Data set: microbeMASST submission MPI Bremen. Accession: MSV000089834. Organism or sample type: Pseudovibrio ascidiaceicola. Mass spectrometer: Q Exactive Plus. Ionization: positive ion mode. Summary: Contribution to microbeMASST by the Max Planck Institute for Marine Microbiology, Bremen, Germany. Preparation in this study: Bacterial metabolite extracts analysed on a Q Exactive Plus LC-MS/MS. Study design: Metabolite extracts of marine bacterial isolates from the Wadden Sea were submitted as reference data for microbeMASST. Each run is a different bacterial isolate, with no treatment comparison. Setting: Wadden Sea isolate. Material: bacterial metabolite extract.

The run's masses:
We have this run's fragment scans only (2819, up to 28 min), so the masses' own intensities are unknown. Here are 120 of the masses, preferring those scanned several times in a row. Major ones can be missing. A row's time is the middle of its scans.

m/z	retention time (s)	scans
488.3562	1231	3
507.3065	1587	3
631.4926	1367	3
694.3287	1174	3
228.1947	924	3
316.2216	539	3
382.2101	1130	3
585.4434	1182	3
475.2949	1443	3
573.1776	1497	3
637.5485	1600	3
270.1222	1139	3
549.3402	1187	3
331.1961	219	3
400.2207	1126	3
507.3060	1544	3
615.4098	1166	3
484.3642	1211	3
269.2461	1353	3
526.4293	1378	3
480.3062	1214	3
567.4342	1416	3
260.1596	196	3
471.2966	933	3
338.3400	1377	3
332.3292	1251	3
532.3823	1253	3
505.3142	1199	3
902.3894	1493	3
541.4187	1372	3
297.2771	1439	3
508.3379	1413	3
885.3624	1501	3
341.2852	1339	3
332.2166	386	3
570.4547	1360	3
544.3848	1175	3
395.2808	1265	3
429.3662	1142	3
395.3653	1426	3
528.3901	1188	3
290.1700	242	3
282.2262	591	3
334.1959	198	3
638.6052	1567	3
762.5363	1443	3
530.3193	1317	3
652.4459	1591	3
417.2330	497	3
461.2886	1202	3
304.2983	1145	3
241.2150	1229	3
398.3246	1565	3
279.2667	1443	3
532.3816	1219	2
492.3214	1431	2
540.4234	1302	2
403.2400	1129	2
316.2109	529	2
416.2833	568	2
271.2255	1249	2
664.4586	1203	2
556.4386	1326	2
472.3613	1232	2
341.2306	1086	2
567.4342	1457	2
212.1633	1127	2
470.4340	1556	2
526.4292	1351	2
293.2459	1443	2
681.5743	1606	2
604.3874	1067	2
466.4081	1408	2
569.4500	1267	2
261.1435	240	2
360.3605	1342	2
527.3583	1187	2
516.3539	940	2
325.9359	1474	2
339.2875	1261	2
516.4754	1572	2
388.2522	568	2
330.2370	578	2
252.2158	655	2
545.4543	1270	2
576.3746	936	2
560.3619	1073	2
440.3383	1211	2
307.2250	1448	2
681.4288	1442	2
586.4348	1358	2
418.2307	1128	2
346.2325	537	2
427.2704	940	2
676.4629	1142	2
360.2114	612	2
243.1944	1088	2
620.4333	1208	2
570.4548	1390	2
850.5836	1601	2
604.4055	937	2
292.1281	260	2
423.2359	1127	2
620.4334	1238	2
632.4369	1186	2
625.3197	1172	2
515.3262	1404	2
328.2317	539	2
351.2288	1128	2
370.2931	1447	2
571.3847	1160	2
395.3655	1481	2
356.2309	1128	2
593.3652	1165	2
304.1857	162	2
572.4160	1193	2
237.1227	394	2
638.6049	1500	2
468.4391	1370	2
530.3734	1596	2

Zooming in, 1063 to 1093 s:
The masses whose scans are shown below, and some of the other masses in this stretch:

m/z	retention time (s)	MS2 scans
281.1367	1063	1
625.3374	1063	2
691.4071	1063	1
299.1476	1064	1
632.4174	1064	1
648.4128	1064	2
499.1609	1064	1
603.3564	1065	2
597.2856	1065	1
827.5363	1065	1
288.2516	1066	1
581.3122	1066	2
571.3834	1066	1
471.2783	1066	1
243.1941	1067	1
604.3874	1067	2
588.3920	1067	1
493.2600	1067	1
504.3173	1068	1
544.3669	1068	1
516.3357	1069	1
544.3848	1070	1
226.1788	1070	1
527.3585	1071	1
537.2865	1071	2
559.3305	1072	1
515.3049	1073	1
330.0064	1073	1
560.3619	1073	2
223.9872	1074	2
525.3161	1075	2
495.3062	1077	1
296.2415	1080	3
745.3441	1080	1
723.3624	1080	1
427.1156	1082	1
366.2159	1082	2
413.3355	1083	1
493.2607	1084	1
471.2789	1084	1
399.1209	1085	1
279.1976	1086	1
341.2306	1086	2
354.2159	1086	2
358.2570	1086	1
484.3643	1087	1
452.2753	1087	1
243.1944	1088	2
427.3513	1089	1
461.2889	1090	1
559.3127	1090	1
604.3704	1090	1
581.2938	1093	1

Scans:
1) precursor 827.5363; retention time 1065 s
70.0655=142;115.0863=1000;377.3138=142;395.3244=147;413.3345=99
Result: Fragments with one fitting formula: 115.0863 C5H11N2O+, 70.0655 C4H8N+. Formula: undetermined. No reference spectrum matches.

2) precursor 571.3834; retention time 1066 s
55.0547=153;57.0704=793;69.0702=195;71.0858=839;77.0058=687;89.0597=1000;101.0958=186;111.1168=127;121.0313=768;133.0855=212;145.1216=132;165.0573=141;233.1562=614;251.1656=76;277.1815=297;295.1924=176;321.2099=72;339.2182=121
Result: Fragments with one fitting formula: 133.0855 C6H13O3+, 111.1168 C8H15+, 101.0958 C6H13O+, 89.0597 C4H9O2+, 71.0858 C5H11+, 69.0702 C5H9+, 55.0547 C4H7+. Commonly read as 133.0855 (polyethylene glycol unit), 89.0597 (polyethylene glycol unit), though other structures fit. Formula: undetermined. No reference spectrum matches.

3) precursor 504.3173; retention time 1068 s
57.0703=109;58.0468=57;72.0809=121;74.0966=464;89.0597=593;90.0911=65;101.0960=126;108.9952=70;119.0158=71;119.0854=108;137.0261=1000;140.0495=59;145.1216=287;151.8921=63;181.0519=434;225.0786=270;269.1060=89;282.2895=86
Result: Fragments with one fitting formula: 119.0854 C9H11+, 101.0960 C6H13O+, 90.0911 C4H12NO+, 89.0597 C4H9O2+, 74.0966 C4H12N+, 72.0809 C4H10N+, 57.0703 C4H9+. Commonly read as 89.0597 (polyethylene glycol unit), though other structures fit. Formula: undetermined. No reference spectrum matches.

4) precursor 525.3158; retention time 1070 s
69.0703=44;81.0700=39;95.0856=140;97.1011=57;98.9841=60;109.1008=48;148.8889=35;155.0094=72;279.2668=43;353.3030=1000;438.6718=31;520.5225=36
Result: C25H50O9P+; most likely C25H49O9P as [M+H]+. No structure assigned. Class: Glycerophospholipids.
Peak assignments:
- 69.0703 C5H9+
- 95.0856 C7H11+
- 97.1011 C7H13+
- 98.9841 H4O4P+
- 109.1008 C8H13+
- 155.0094 C3H8O5P+
- 279.2668 C19H35O+
- 353.3030 C22H41O3+

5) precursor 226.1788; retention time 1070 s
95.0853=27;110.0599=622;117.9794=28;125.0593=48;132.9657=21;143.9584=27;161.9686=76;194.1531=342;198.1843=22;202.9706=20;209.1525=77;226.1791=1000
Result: Best ion formula, uncertain: C13H24NO2+.
Peak assignments:
- 95.0853 C7H11+
- 110.0599 C6H8NO+
- 125.0593 C7H9O2+
- 194.1531 C12H20NO+
- 209.1525 C13H21O2+
- 226.1791 C13H24NO2+ (precursor)

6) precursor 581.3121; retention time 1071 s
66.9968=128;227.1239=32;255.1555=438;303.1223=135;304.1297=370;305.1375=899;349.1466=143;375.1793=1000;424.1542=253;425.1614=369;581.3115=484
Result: Formula: undetermined. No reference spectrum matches.

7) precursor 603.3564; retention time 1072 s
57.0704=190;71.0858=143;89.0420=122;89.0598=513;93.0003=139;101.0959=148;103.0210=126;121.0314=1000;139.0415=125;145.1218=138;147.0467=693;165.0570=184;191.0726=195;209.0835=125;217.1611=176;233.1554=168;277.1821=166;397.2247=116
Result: Fragments with one fitting formula: 145.1218 C8H17O2+, 101.0959 C6H13O+, 89.0598 C4H9O2+, 71.0858 C5H11+, 57.0704 C4H9+. Commonly read as 89.0598 (polyethylene glycol unit), though other structures fit. Formula: undetermined. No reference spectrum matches.

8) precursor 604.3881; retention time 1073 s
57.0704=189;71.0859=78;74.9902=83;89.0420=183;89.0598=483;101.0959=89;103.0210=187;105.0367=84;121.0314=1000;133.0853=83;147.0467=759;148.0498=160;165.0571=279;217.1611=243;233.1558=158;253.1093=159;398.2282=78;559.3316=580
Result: Mass differences fit C2H7N to 559.3316. Fragments with one fitting formula: 101.0959 C6H13O+, 89.0598 C4H9O2+, 71.0859 C5H11+, 57.0704 C4H9+. Commonly read as 89.0598 (polyethylene glycol unit), though other structures fit. Formula: undetermined. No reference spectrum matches.

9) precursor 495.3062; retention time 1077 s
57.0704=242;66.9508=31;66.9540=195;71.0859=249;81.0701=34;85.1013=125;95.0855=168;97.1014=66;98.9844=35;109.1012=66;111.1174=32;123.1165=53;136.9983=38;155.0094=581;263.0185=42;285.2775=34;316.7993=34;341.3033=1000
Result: Ion formula C24H48O8P+; adduct and structure open.
Peak assignments:
- 57.0704 C4H9+
- 71.0859 C5H11+
- 85.1013 C6H13+
- 95.0855 C7H11+
- 97.1014 C7H13+
- 109.1012 C8H13+
- 123.1165 C9H15+
- 155.0094 C3H8O5P+
- 341.3033 C21H41O3+

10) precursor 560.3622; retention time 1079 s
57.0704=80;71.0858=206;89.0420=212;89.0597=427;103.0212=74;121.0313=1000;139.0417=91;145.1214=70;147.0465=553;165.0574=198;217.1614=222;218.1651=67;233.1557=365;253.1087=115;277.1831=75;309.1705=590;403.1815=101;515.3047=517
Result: Mass differences fit C2H7N to 515.3047. Fragments with one fitting formula: 89.0597 C4H9O2+, 71.0858 C5H11+. Commonly read as 89.0597 (polyethylene glycol unit), though other structures fit. Formula: undetermined. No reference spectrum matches.

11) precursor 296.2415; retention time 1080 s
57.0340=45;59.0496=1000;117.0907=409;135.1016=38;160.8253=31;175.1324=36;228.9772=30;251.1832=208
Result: C14H34NO5+; most likely C14H30O5 as [M+NH4]+. No structure assigned.
Structure candidates for C14H30O5 [M+NH4]+, most likely first:
- 27% CCOCC(C)OCC(C)OCC(C)OCC(C)O
- 8% 2-[2-[2-(2-ethoxypropoxy)propoxy]propoxy]propan-1-ol, CCOC(C)COC(C)COC(C)COC(C)CO
- 3% CCOCCCOCCCOCCCOCCCO (in silico)
- 62% none of these
Peak assignments:
- 57.0340 C3H5O+
- 59.0496 C3H7O+
- 117.0907 C6H13O2+

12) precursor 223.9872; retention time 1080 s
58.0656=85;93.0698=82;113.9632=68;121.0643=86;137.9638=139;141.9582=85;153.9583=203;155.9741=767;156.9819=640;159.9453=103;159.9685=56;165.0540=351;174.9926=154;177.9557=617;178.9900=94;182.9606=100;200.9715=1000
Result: Likely inorganic or metal-containing ion.

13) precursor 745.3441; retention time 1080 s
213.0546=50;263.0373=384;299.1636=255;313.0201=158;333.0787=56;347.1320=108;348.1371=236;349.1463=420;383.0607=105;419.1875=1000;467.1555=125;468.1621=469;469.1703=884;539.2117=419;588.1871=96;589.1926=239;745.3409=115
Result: Candidate ion formulas, none certain: C41H53N4O5S2+ 0.09. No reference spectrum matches.

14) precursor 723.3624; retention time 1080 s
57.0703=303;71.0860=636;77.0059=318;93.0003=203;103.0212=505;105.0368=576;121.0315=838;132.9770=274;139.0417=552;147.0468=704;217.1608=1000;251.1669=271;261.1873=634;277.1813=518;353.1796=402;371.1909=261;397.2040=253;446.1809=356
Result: Fragments with one fitting formula: 71.0860 C5H11+, 57.0703 C4H9+. Formula: undetermined. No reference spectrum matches.

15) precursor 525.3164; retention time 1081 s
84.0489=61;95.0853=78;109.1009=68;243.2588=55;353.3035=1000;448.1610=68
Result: Tentatively the lipid LPG 19:1 (C25H49O9P, [M+H]+).
Peak assignments:
- 95.0853 C7H11+
- 109.1009 C8H13+
- 353.3035 C22H41O3+

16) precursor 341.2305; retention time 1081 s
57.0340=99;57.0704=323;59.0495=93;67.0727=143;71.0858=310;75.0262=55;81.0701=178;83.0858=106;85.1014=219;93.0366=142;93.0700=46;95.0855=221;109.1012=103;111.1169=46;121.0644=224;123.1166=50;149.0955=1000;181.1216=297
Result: Best ion formula, uncertain: C19H33O5+. The call may need more than this one scan.
Peak assignments:
- 57.0340 C3H5O+
- 57.0704 C4H9+
- 59.0495 C3H7O+
- 71.0858 C5H11+
- 81.0701 C6H9+
- 83.0858 C6H11+
- 85.1014 C6H13+
- 93.0700 C7H9+
- 95.0855 C7H11+
- 109.1012 C8H13+
- 111.1169 C8H15+
- 121.0644 C8H9O+
- 123.1166 C9H15+
- 149.0955 C10H13O+
- 181.1216 C11H17O2+

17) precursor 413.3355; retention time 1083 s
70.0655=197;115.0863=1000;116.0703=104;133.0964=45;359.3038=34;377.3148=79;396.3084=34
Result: C23H45N2O4+; most likely C23H44N2O4 as [M+H]+. No structure assigned. Class: Carboxylic acids and derivatives.
Peak assignments:
- 70.0655 C4H8N+
- 115.0863 C5H11N2O+
- 116.0703 C5H10NO2+
- 133.0964 C5H13N2O2+
- 377.3148 C23H41N2O2+

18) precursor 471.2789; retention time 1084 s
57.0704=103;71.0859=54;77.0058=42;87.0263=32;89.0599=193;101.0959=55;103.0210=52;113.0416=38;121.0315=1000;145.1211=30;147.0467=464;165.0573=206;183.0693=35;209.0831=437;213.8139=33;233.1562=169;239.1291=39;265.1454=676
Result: Fragments with one fitting formula: 101.0959 C6H13O+, 89.0599 C4H9O2+, 71.0859 C5H11+, 57.0704 C4H9+. Commonly read as 89.0599 (polyethylene glycol unit), though other structures fit. Formula: undetermined. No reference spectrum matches.

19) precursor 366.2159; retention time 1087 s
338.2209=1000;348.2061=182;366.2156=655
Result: C22H28N3O2+; most likely C22H27N3O2 as [M+H]+. No structure assigned.
Peak assignments:
- 338.2209 C21H28N3O+
- 348.2061 C22H26N3O+
- 366.2156 C22H28N3O2+ (precursor)

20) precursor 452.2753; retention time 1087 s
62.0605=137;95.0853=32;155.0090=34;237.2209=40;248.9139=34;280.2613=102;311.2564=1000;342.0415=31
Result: [M+H]+ of LPE 16:1, C21H42NO7P (rule-based lipid annotation). The chain is known only by its carbons and double bonds.
Peak assignments:
- 62.0605 C2H8NO+
- 237.2209 C16H29O+
- 311.2564 C19H35O3+

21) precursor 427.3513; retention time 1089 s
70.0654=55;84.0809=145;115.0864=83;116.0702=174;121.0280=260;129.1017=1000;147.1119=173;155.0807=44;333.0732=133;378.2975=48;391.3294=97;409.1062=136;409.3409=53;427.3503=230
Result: C24H47N2O4+; most likely C24H46N2O4 as [M+H]+. No structure assigned. Class: Carboxylic acids and derivatives.
Peak assignments:
- 70.0654 C4H8N+
- 84.0809 C5H10N+
- 115.0864 C5H11N2O+
- 116.0702 C5H10NO2+
- 121.0280 C7H5O2+
- 129.1017 C6H13N2O+
- 147.1119 C6H15N2O2+
- 155.0807 C7H11N2O2+
- 409.3409 C24H45N2O3+
- 427.3503 C24H47N2O4+ (precursor)

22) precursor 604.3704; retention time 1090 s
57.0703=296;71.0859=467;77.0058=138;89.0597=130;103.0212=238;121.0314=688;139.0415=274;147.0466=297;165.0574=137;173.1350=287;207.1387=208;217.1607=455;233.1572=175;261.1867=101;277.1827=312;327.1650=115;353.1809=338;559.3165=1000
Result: Fragments with one fitting formula: 89.0597 C4H9O2+, 71.0859 C5H11+, 57.0703 C4H9+. Formula: undetermined. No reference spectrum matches.

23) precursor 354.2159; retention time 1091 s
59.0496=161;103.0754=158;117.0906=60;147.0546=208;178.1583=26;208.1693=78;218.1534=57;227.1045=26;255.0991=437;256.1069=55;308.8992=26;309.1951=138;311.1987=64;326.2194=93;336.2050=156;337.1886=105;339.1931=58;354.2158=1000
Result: C21H28N3O2+; most likely C21H27N3O2 as [M+H]+. No structure assigned.
Peak assignments:
- 59.0496 C3H7O+
- 103.0754 C5H11O2+
- 117.0906 C6H13O2+
- 147.0546 C8H7N2O+
- 178.1583 C12H20N+
- 208.1693 C13H22NO+
- 218.1534 C14H20NO+
- 255.0991 C14H13N3O2+•
- 256.1069 C14H14N3O2+
- 309.1951 C20H25N2O+
- 339.1931 C20H25N3O2+•
- 354.2158 C21H28N3O2+ (precursor)

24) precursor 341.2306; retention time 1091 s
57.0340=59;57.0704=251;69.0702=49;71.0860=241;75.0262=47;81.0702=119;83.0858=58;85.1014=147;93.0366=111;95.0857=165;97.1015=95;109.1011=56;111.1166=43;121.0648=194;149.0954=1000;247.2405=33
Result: Best ion formula, uncertain: C19H33O5+. The call may need more than this one scan.
Peak assignments:
- 57.0340 C3H5O+
- 57.0704 C4H9+
- 69.0702 C5H9+
- 71.0860 C5H11+
- 81.0702 C6H9+
- 83.0858 C6H11+
- 85.1014 C6H13+
- 95.0857 C7H11+
- 97.1015 C7H13+
- 109.1011 C8H13+
- 111.1166 C8H15+
- 121.0648 C8H9O+
- 149.0954 C10H13O+

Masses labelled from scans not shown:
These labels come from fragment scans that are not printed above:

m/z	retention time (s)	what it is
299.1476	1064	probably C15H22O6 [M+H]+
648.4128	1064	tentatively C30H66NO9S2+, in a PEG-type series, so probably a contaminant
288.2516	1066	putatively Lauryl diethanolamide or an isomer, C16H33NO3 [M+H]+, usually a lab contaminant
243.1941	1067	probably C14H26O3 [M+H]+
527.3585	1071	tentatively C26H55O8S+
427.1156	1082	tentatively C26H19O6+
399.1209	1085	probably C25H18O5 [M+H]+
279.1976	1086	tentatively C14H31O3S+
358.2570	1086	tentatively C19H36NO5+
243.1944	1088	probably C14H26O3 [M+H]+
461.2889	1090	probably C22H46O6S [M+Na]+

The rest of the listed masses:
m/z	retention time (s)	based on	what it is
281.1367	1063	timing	probably [M+H-H2O]+ of the molecule that gives 299.1476 (C15H22O6)
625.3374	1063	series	probably a PEG-type polymer or detergent, one of a series with steps of C2H4O
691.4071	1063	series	probably a PEG-type polymer or detergent, one of a series with steps of C2H4O
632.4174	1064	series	probably a PEG-type polymer or detergent, one of a series with steps of C2H4O
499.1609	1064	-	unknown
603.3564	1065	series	probably a PEG-type polymer or detergent, one of a series with steps of C2H4O
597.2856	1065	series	probably a PEG-type polymer or detergent, one of a series with steps of C2H4O
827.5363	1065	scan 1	unknown
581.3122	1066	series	probably a PEG-type polymer or detergent, one of a series with steps of C2H4O
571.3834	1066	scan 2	unknown
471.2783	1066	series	probably a PEG-type polymer or detergent, one of a series with steps of C2H4O
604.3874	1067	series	probably a PEG-type polymer or detergent, one of a series with steps of C2H4O
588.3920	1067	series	probably a PEG-type polymer or detergent, one of a series with steps of C2H4O
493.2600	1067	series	probably a PEG-type polymer or detergent, one of a series with steps of C2H4O
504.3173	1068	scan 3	unknown
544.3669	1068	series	probably a PEG-type polymer or detergent, one of a series with steps of C2H4O
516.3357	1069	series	probably a PEG-type polymer or detergent, one of a series with steps of C2H4O
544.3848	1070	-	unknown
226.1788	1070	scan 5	tentatively C13H24NO2+
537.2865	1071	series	probably a PEG-type polymer or detergent, one of a series with steps of C2H4O
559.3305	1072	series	probably a PEG-type polymer or detergent, one of a series with steps of C2H4O
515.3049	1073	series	probably a PEG-type polymer or detergent, one of a series with steps of C2H4O
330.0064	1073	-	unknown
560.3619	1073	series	probably a PEG-type polymer or detergent, one of a series with steps of C2H4O
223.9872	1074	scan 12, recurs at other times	probably an inorganic or metal-containing ion (perhaps background, or a peak's tail)
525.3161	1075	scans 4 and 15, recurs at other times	tentatively LPG 19:1, C25H49O9P [M+H]+ (perhaps background, or a peak's tail)
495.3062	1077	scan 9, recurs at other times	C24H48O8P+ (perhaps background, or a peak's tail)
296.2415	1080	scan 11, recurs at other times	probably C14H30O5 [M+NH4]+ (perhaps background, or a peak's tail)
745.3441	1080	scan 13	unknown
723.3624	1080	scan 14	unknown
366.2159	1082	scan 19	probably C22H27N3O2 [M+H]+
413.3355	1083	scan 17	probably C23H44N2O4 [M+H]+
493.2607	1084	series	probably a PEG-type polymer or detergent, one of a series with steps of C2H4O
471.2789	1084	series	probably a PEG-type polymer or detergent, one of a series with steps of C2H4O
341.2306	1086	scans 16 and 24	tentatively C19H33O5+
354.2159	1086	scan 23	probably C21H27N3O2 [M+H]+
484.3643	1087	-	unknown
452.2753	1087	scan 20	LPE 16:1, C21H42NO7P [M+H]+
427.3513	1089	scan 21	probably C24H46N2O4 [M+H]+
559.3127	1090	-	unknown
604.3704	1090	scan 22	unknown
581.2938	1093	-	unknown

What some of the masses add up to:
- At 1064 s, 2 masses probably come from one molecule, C15H22O6: 299.1476 [M+H]+ and 281.1367 [M+H-H2O]+.